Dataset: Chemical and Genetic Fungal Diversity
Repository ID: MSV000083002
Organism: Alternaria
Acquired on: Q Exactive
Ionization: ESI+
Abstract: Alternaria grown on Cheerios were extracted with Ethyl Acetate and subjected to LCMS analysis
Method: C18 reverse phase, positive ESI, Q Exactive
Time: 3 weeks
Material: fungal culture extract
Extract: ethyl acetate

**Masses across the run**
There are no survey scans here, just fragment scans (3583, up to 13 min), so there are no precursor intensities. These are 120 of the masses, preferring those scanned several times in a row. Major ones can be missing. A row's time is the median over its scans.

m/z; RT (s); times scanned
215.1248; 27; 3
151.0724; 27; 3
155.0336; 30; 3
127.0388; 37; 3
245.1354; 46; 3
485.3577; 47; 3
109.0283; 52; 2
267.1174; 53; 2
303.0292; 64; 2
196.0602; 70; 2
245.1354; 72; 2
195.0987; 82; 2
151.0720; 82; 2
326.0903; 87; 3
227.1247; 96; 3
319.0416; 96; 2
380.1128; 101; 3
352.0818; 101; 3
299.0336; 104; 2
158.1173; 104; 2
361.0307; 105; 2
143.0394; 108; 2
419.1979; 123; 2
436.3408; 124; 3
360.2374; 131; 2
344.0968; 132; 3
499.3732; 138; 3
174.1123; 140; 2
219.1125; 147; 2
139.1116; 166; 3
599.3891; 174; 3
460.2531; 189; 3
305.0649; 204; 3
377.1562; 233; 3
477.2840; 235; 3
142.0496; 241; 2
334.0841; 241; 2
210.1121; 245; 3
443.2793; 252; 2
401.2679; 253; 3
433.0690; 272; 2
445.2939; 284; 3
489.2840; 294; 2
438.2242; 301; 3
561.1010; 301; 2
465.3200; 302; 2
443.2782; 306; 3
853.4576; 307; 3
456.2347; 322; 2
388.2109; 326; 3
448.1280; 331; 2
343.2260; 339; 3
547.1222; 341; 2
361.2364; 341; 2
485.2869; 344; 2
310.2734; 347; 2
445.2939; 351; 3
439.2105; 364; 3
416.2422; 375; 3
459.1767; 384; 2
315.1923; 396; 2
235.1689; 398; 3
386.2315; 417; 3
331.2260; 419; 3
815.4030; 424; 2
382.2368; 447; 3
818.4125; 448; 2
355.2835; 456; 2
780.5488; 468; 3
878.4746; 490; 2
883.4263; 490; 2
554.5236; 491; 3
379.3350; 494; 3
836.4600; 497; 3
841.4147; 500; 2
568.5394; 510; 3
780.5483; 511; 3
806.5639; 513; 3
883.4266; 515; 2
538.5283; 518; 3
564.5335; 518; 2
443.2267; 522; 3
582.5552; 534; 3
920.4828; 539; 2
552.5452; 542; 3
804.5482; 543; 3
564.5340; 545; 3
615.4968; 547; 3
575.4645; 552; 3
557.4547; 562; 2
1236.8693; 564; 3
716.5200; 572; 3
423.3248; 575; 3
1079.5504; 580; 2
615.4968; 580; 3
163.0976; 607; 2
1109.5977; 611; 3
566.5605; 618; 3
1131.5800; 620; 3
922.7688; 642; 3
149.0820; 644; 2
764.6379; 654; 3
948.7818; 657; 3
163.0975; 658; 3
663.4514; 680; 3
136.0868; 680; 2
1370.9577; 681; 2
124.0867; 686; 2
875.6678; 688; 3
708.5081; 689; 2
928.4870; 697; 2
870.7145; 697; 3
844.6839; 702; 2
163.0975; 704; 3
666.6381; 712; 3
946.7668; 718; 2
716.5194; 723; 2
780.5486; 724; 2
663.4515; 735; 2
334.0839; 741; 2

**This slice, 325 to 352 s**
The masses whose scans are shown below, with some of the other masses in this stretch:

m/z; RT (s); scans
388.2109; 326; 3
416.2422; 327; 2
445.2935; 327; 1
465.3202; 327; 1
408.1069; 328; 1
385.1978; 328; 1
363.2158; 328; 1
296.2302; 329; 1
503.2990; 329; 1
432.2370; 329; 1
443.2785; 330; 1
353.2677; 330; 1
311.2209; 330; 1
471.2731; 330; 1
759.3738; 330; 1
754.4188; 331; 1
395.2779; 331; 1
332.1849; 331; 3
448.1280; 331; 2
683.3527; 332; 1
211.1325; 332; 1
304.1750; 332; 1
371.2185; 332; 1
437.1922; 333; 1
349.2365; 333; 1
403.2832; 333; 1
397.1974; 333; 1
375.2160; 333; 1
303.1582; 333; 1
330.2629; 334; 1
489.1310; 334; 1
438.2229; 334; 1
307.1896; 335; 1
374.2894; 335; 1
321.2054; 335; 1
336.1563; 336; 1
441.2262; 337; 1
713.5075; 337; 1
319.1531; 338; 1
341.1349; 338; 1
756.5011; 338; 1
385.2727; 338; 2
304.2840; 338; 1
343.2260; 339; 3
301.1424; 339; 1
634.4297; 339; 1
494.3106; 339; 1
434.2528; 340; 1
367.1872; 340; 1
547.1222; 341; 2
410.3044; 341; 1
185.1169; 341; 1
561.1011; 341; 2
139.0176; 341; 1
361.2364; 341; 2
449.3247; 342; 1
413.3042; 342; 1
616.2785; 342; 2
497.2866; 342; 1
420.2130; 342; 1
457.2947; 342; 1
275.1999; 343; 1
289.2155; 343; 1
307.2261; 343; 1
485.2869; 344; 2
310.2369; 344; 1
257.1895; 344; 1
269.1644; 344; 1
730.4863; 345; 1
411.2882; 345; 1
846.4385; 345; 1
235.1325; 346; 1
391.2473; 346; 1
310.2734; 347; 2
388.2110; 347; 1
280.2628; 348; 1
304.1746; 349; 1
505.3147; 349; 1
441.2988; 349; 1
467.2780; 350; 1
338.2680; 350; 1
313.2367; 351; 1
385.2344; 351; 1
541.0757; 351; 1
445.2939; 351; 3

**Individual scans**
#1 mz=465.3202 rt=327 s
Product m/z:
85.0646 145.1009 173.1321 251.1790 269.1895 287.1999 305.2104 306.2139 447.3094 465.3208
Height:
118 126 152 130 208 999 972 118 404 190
The ion is C27H45O6+.
Peaks:
  465.3208 precursor
  447.3094 C27H43O5+
  305.2104 C19H29O3+
  287.1999 C19H27O2+
  251.1790 C19H23+
  173.1321 C13H17+
  145.1009 C11H13+
  85.0646 C5H9O+

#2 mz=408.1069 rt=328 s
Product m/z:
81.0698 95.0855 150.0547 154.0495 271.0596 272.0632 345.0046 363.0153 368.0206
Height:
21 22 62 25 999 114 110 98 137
Ranked ion formulas (unconfirmed): C22H18NO7+, score 0.25. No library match.

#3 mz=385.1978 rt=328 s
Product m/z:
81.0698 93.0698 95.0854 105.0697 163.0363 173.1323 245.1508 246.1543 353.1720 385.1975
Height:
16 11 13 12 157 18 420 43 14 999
Likely formula C21H30O5 ([M+Na]+, ion C21H30NaO5+).
Possible structures for C21H30O5 [M+Na]+ (probability):
  Talarolutin A, CC1CC(=O)C2=C(O1)OC1(C)CCC3C(C)(C)C(O)CC(=O)C3(C)C1C2 0.06
  CC1CC(=O)C2=C(O1)OC1(C)CCC3(O)C(C)(C)CCC(=O)C3(C)C1C2 0.04
  not listed 0.90
Peaks:
  385.1975 precursor
  245.1508 C14H22NaO2+
  173.1323 C13H17+
  163.0363 C7H8NaO3+

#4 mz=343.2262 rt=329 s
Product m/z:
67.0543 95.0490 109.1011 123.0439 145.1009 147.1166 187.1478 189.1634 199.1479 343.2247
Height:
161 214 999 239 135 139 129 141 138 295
The ion is C22H31O3+.
Peaks:
  343.2247 precursor
  199.1479 C15H19+
  189.1634 C14H21+
  187.1478 C14H19+
  147.1166 C11H15+
  145.1009 C11H13+
  123.0439 C7H7O2+
  109.1011 C8H13+
  95.0490 C6H7O+
  67.0543 C5H7+

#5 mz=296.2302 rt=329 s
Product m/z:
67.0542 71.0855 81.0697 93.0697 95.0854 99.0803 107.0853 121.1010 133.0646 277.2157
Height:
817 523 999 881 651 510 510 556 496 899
By mass alone: 99.0803 C6H11O+, 95.0854 C7H11+, 93.0697 C7H9+, 81.0697 C6H9+, 71.0855 C5H11+, 67.0542 C5H7+. No confident formula. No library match.

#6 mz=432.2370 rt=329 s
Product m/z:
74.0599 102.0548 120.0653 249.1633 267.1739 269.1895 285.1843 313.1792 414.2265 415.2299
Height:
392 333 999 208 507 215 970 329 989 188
Likely formula C24H33NO6 ([M+H]+, ion C24H34NO6+).
Peaks:
  414.2265 C24H32NO5+
  313.1792 C20H25O3+
  285.1843 C19H25O2+
  269.1895 C19H25O+
  267.1739 C19H23O+
  249.1633 C19H21+
  120.0653 C4H10NO3+
  102.0548 C4H8NO2+
  74.0599 C3H8NO+

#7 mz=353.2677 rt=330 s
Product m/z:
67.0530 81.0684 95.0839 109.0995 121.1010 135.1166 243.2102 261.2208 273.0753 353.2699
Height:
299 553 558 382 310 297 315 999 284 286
[M+H]+ of MG 18:3, C21H36O4.
Peaks:
  353.2699 precursor
  261.2208 C18H29O+
  243.2102 C18H27+
  135.1166 C10H15+

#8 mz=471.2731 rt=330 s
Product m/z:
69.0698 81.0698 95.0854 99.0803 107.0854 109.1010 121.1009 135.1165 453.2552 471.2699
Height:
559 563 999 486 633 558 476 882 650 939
By mass alone: 135.1165 C10H15+, 109.1010 C8H13+, 107.0854 C8H11+, 99.0803 C6H11O+, 95.0854 C7H11+, 81.0698 C6H9+, 69.0698 C5H9+. No confident formula. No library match.

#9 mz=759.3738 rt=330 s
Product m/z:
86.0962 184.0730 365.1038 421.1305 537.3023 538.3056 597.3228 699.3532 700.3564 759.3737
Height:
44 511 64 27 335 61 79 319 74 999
Mass differences fit C2H4O2 to 699.3532, C6H10O5 to 597.3228. By mass alone: 86.0962 C5H12N+. No confident formula. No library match.

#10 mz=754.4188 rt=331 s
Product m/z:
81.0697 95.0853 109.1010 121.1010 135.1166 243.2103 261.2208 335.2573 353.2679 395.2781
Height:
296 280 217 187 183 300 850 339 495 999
By mass alone: 135.1166 C10H15+, 109.1010 C8H13+, 95.0853 C7H11+, 81.0697 C6H9+. Ranked ion formulas (unconfirmed): C35H64NO16+, score 0.23. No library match.

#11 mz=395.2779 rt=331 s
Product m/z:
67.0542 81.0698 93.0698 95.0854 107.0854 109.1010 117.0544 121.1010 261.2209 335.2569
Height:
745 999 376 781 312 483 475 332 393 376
Likely formula C23H38O5 ([M+H]+, ion C23H39O5+).
Peaks:
  335.2569 C21H35O3+
  261.2209 C18H29O+
  117.0544 C5H9O3+
  109.1010 C8H13+
  107.0854 C8H11+
  95.0854 C7H11+
  93.0698 C7H9+
  81.0698 C6H9+
  67.0542 C5H7+

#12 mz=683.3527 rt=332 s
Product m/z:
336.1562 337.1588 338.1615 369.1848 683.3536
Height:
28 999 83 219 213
Ranked ion formulas (unconfirmed): C37H51N2O10+, score 0.22. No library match.

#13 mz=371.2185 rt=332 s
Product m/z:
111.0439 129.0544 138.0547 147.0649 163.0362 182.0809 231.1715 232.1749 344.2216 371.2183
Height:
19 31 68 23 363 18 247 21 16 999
Likely formula C21H32O4 ([M+Na]+, ion C21H32NaO4+).
Possible structures for C21H32O4 [M+Na]+ (probability):
  ACTG toxin B, CC(C)=CCC=C(C)C1CCC(C)(O)C1CC1=C(O)CCC(O)C1=O 0.06
  CC(C)=CCCC(C)C1(O)CCC2(C)OC3=C(CC21)C(=O)C(O)CC3 0.06
  Tricycloalternarene I, CC(C)=CCCC(C)(O)C1CCC2(C)OC3=C(CC12)C(=O)C(O)CC3 0.04
  not listed 0.84
Peaks:
  371.2183 precursor
  231.1715 C14H24NaO+
  163.0362 C7H8NaO3+
  147.0649 C6H11O4+
  129.0544 C6H9O3+
  111.0439 C6H7O2+

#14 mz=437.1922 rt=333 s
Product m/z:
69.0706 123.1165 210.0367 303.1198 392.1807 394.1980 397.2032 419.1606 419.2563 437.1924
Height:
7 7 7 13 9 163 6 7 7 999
Tentative composition C24H30NaO6+.

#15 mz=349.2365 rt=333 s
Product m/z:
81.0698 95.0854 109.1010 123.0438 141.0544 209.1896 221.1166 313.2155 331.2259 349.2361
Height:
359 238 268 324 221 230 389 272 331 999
Elutes with scan 13, and together they fit one molecule, C21H32O4, as [M+Na]+ there and [M+H]+ here. That would make the ion C21H33O4+.
Peaks:
  349.2361 precursor
  331.2259 C21H31O3+
  313.2155 C21H29O2+
  221.1166 C13H17O3+
  209.1896 C14H25O+
  141.0544 C7H9O3+
  123.0438 C7H7O2+
  109.1010 C8H13+
  95.0854 C7H11+
  81.0698 C6H9+

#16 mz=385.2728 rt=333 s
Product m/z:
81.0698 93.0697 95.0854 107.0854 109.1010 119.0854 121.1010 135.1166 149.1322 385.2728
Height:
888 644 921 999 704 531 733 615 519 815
The ion is C25H37O3+. Likely class: Prenol lipids.
Peaks:
  385.2728 precursor
  149.1322 C11H17+
  135.1166 C10H15+
  119.0854 C9H11+
  109.1010 C8H13+
  107.0854 C8H11+
  95.0854 C7H11+
  93.0697 C7H9+
  81.0698 C6H9+

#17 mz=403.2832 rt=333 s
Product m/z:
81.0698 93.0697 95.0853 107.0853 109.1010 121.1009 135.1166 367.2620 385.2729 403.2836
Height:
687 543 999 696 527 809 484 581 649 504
[M+H]+ of C25H38O4; best candidate, uncertain: terpestacin, CC1=CCC2(C)C(=O)C(O)=C(C(C)CO)C2CC=C(C)C(O)CCC(C)=CCC1.
Possible structures for C25H38O4 [M+H]+ (probability):
  terpestacin, CC1=CCC2(C)C(=O)C(O)=C(C(C)CO)C2CC=C(C)C(O)CCC(C)=CCC1 0.51
  not listed 0.49
Peaks:
  403.2836 precursor
  385.2729 C25H37O3+
  367.2620 C25H35O2+
  135.1166 C10H15+
  109.1010 C8H13+
  107.0853 C8H11+
  95.0853 C7H11+
  93.0697 C7H9+
  81.0698 C6H9+

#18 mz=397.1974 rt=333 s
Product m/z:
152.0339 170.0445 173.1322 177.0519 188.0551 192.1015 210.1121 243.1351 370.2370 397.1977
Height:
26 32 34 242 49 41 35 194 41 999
Likely formula C22H30O5 ([M+Na]+, ion C22H30NaO5+).
Peaks:
  397.1977 precursor
  243.1351 C14H20NaO2+
  177.0519 C8H10NaO3+
  173.1322 C13H17+

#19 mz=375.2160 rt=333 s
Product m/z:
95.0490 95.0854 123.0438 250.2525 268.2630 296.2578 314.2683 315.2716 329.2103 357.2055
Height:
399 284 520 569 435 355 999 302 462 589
Appears at about the same time as scan 18, and the two masses fit one molecule, C22H30O5, as [M+Na]+ there and [M+H]+ here. So this ion is probably C22H31O5+.
Peaks:
  357.2055 C22H29O4+
  329.2103 C21H29O3+
  123.0438 C7H7O2+
  95.0854 C7H11+
  95.0490 C6H7O+

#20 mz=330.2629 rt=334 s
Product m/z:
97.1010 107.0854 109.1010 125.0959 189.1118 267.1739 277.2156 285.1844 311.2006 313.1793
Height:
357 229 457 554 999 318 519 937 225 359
Likely formula C18H32O4 ([M+NH4]+, ion C18H36NO4+).
Peaks:
  277.2156 C18H29O2+
  189.1118 C9H17O4+
  125.0959 C8H13O+
  109.1010 C8H13+
  107.0854 C8H11+
  97.1010 C7H13+

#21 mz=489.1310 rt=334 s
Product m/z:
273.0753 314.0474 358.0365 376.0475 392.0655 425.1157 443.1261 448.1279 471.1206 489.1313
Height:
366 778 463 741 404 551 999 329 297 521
Reads as iron adduct ion (FeC16H35NO10S+).

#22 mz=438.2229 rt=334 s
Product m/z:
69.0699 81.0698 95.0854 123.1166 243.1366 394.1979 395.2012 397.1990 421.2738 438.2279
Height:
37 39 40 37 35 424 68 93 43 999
By mass alone: 123.1166 C9H15+, 95.0854 C7H11+, 81.0698 C6H9+, 69.0699 C5H9+. Ranked ion formulas (unconfirmed): C21H32N3O7+, score 0.17. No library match.

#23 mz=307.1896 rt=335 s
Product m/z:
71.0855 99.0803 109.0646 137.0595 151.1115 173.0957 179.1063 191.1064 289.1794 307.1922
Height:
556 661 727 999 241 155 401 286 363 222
The ion is C18H27O4+.
Peaks:
  307.1922 precursor
  289.1794 C18H25O3+
  191.1064 C12H15O2+
  179.1063 C11H15O2+
  173.0957 C12H13O+
  151.1115 C10H15O+
  137.0595 C8H9O2+
  109.0646 C7H9O+
  99.0803 C6H11O+
  71.0855 C5H11+

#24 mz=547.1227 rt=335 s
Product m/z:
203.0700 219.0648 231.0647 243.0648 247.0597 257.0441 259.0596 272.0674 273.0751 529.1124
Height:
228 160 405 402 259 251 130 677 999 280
Likely formula C29H22O11 ([M+H]+, ion C29H23O11+).
Peaks:
  529.1124 C29H21O10+
  273.0751 C15H13O5+
  272.0674 C15H12O5+•
  259.0596 C14H11O5+
  257.0441 C14H9O5+
  247.0597 C13H11O5+
  243.0648 C14H11O4+
  231.0647 C13H11O4+
  219.0648 C12H11O4+
  203.0700 C12H11O3+

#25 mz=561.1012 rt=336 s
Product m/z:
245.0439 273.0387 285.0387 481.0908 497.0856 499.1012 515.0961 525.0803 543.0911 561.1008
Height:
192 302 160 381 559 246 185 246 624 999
The ion is C29H21O12+.
Peaks:
  561.1008 precursor
  543.0911 C29H19O11+
  525.0803 C29H17O10+
  515.0961 C28H19O10+
  499.1012 C28H19O9+
  497.0856 C28H17O9+
  481.0908 C28H17O8+
  285.0387 C15H9O6+
  273.0387 C14H9O6+
  245.0439 C13H9O5+

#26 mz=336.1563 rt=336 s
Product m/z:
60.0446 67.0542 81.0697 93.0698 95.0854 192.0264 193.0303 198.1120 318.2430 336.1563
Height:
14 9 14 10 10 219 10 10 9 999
The ion is C19H23NNaO3+. Another ion of the same compound would help confirm this.

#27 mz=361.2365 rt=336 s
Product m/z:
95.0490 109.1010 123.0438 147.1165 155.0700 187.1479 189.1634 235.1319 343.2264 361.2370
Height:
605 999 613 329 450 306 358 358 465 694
The ion is C22H33O4+.
Peaks:
  361.2370 precursor
  343.2264 C22H31O3+
  235.1319 C14H19O3+
  189.1634 C14H21+
  187.1479 C14H19+
  155.0700 C8H11O3+
  147.1165 C11H15+
  123.0438 C7H7O2+
  109.1010 C8H13+
  95.0490 C6H7O+

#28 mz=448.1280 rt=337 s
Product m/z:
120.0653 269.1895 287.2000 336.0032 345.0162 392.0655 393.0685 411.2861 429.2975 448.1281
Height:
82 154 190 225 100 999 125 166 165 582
Mass differences fit C4H8 to 392.0655. By mass alone: 120.0653 C4H10NO3+. Ranked ion formulas (unconfirmed): C18H28NO8P2+, score 0.19. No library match.

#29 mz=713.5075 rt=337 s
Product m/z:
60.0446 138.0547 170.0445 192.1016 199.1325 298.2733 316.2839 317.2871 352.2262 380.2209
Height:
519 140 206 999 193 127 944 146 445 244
By mass alone: 170.0445 C7H8NO4+, 138.0547 C7H8NO2+, 60.0446 C2H6NO+. Ranked ion formulas (unconfirmed): C42H69N2O7+, score 0.14. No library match.

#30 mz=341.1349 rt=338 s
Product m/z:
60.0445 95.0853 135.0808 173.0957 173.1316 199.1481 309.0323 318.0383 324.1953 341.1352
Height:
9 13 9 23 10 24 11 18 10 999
Tentative composition C18H22NaO5+. This spectrum alone may not be enough to confirm it.
Peaks:
  341.1352 precursor
  199.1481 C15H19+
  173.1316 C13H17+
  173.0957 C12H13O+
  135.0808 C9H11O+
  95.0853 C7H11+

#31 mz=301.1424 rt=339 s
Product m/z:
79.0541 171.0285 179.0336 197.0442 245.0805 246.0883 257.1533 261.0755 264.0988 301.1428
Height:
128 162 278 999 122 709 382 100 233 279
Tentative composition C18H21O4+.
Peaks:
  301.1428 precursor
  257.1533 C17H21O2+
  246.0883 C14H14O4+•
  245.0805 C14H13O4+
  179.0336 C9H7O4+
  79.0541 C6H7+

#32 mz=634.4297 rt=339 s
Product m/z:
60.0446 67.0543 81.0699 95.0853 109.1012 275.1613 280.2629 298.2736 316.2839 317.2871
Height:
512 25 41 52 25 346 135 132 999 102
Tentative composition C36H60NO8+. Another ion of the same compound would help confirm this.
Peaks:
  316.2839 C18H38NO3+
  298.2736 C18H36NO2+
  280.2629 C18H34NO+
  95.0853 C7H11+
  81.0699 C6H9+
  60.0446 C2H6NO+

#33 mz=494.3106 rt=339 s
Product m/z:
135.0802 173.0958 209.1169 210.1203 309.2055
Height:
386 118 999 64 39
Likely CCCCOCCOCC(O)COc1ccc(C(C)(C)c2ccc(OCC(O)CO)cc2)cc1 (C27H40O7, [M+NH4]+).
Possible structures for C27H40O7 [M+NH4]+ (probability):
  CCCCOCCOCC(O)COc1ccc(C(C)(C)c2ccc(OCC(O)CO)cc2)cc1 0.78
  not listed 0.22
Peaks:
  209.1169 C12H17O3+ (piece *C(C)(C)c1ccc(OCC(O)CO)cc1)
  173.0958 C12H13O+
  135.0802 C9H11O+

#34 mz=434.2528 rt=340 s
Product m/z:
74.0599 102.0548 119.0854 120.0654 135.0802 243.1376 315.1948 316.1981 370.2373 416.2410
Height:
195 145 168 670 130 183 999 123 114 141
Likely formula C24H35NO6 ([M+H]+, ion C24H36NO6+).
Peaks:
  370.2373 C23H32NO3+
  315.1948 C20H27O3+
  243.1376 C16H19O2+
  135.0802 C9H11O+
  120.0654 C4H10NO3+
  119.0854 C9H11+
  102.0548 C4H8NO2+
  74.0599 C3H8NO+

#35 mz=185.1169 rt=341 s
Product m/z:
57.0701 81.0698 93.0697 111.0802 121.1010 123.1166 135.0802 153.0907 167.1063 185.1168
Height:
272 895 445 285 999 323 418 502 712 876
Likely formula C10H16O3 ([M+H]+, ion C10H17O3+).
Peaks:
  185.1168 precursor
  167.1063 C10H15O2+
  153.0907 C9H13O2+
  135.0802 C9H11O+
  123.1166 C9H15+
  111.0802 C7H11O+
  93.0697 C7H9+
  81.0698 C6H9+
  57.0701 C4H9+

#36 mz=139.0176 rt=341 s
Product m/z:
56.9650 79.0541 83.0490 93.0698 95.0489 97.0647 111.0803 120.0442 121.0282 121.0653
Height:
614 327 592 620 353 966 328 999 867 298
Reads as calcium adduct ion (CaC4H7N2O+). A better scan would help confirm this.

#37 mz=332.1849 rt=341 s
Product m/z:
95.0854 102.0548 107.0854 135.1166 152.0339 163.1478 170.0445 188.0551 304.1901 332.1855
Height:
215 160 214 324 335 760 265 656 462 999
The ion is C19H26NO4+.
Peaks:
  332.1855 precursor
  304.1901 C18H26NO3+
  170.0445 C7H8NO4+
  163.1478 C12H19+
  152.0339 C7H6NO3+
  135.1166 C10H15+
  107.0854 C8H11+
  102.0548 C4H8NO2+
  95.0854 C7H11+

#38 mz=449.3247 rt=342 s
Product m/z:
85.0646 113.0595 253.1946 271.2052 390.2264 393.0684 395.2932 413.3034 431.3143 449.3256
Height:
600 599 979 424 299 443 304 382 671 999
Tentative composition C27H45O5+.
Peaks:
  449.3256 precursor
  431.3143 C27H43O4+
  413.3034 C27H41O3+
  395.2932 C27H39O2+
  271.2052 C19H27O+
  113.0595 C6H9O2+
  85.0646 C5H9O+

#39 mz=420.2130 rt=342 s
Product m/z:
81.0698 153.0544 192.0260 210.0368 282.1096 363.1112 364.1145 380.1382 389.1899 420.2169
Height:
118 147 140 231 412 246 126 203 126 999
By mass alone: 153.0544 C8H9O3+, 81.0698 C6H9+. No confident formula. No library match.

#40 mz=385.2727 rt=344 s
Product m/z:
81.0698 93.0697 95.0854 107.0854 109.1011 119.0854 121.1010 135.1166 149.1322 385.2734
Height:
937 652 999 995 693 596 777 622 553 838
The ion is C25H37O3+.
Peaks:
  385.2734 precursor
  149.1322 C11H17+
  135.1166 C10H15+
  119.0854 C9H11+
  109.1011 C8H13+
  107.0854 C8H11+
  95.0854 C7H11+
  93.0697 C7H9+
  81.0698 C6H9+

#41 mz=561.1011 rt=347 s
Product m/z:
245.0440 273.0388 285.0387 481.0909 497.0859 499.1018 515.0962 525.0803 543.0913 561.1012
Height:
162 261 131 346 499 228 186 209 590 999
The ion is C29H21O12+.
Peaks:
  561.1012 precursor
  543.0913 C29H19O11+
  525.0803 C29H17O10+
  515.0962 C28H19O10+
  499.1018 C28H19O9+
  497.0859 C28H17O9+
  481.0909 C28H17O8+
  285.0387 C15H9O6+
  273.0388 C14H9O6+
  245.0440 C13H9O5+

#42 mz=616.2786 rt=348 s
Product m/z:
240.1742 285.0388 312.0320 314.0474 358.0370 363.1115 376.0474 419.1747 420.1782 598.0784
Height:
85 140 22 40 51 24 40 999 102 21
No confident formula. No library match.

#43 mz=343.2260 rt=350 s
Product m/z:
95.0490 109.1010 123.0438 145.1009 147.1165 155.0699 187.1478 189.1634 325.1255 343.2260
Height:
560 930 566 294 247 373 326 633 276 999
The ion is C22H31O3+. Likely class: Prenol lipids.
Peaks:
  343.2260 precursor
  189.1634 C14H21+
  187.1478 C14H19+
  155.0699 C8H11O3+
  147.1165 C11H15+
  145.1009 C11H13+
  123.0438 C7H7O2+
  109.1010 C8H13+
  95.0490 C6H7O+

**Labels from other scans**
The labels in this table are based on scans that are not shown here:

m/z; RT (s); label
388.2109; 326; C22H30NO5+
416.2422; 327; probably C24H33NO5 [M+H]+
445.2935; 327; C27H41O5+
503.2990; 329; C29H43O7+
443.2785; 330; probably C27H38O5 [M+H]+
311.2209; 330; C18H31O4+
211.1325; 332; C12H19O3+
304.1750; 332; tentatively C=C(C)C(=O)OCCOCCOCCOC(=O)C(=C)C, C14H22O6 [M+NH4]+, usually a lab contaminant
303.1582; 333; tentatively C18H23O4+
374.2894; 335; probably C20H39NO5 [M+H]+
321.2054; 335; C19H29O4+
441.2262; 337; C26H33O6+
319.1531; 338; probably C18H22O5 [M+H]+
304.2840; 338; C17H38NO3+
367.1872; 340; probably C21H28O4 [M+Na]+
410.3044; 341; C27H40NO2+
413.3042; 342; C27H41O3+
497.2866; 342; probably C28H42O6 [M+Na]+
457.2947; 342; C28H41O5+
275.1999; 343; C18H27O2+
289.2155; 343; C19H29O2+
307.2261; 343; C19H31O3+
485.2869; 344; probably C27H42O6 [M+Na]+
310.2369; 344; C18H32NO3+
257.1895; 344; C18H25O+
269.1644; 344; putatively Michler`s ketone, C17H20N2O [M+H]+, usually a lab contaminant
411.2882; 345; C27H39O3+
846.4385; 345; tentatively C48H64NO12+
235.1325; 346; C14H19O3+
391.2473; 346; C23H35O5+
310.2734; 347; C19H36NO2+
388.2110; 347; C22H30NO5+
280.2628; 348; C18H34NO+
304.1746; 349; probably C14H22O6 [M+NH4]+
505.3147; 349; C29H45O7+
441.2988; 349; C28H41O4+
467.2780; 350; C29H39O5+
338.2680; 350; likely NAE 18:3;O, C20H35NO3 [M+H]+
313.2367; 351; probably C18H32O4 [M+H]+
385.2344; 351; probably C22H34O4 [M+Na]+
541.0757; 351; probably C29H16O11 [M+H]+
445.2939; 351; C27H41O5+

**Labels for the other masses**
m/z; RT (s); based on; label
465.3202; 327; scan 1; C27H45O6+
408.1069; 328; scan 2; unknown
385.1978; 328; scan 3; probably C21H30O5 [M+Na]+
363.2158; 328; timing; probably [M+H]+ of the molecule that gives 385.1978 (C21H30O5)
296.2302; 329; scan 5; unknown
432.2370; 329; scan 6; probably C24H33NO6 [M+H]+
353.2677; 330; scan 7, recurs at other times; MG 18:3, C21H36O4 [M+H]+ (perhaps background, or a peak's tail)
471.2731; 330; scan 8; unknown
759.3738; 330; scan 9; unknown
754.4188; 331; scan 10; unknown
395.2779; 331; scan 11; probably C23H38O5 [M+H]+
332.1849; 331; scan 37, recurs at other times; C19H26NO4+ (perhaps background, or a peak's tail)
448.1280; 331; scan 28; unknown
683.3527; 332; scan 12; unknown
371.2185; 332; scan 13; probably C21H32O4 [M+Na]+
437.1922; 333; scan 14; tentatively C24H30NaO6+
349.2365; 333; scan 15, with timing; probably [M+H]+ of the molecule that gives 371.2185 (C21H32O4)
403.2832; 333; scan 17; tentatively terpestacin, C25H38O4 [M+H]+
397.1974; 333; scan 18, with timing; probably [M+Na]+ of the molecule that gives 375.2160 (C22H30O5)
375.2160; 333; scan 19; probably C22H30O5 [M+H]+
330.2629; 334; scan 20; probably C18H32O4 [M+NH4]+
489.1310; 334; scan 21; probably an iron adduct ion
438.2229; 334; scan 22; unknown
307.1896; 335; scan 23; C18H27O4+
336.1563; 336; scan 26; probably C19H23NNaO3+
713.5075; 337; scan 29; unknown
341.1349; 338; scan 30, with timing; probably [M+Na]+ of the molecule that gives 319.1531 (C18H22O5)
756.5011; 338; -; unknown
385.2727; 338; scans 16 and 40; C25H37O3+
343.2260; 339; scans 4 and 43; C22H31O3+
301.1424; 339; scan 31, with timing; probably [M+H-H2O]+ of the molecule that gives 319.1531 (C18H22O5)
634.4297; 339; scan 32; tentatively C36H60NO8+
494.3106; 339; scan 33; likely CCCCOCCOCC(O)COc1ccc(C(C)(C)c2ccc(OCC(O)CO)cc2)cc1, C27H40O7 [M+NH4]+, usually a lab contaminant
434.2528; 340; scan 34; probably C24H35NO6 [M+H]+
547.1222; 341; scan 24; probably C29H22O11 [M+H]+
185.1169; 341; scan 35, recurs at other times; probably C10H16O3 [M+H]+ (perhaps background, or a peak's tail)
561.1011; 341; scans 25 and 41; C29H21O12+
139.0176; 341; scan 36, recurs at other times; probably a calcium adduct ion (perhaps background, or a peak's tail)
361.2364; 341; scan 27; C22H33O4+
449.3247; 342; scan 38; tentatively C27H45O5+
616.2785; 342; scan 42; unknown
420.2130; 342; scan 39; unknown
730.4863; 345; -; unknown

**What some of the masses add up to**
- At 328 s, 2 masses probably come from one molecule, C21H30O5: 385.1978 [M+Na]+ and 363.2158 [M+H]+.
- At 332 s, 2 masses probably come from one molecule, C21H32O4: 371.2185 [M+Na]+ and 349.2365 [M+H]+.
- At 333 s, 2 masses probably come from one molecule, C22H30O5: 375.2160 [M+H]+ and 397.1974 [M+Na]+.
- At 338 s, 3 masses probably come from one molecule, C18H22O5: 319.1531 [M+H]+, 341.1349 [M+Na]+ and 301.1424 [M+H-H2O]+.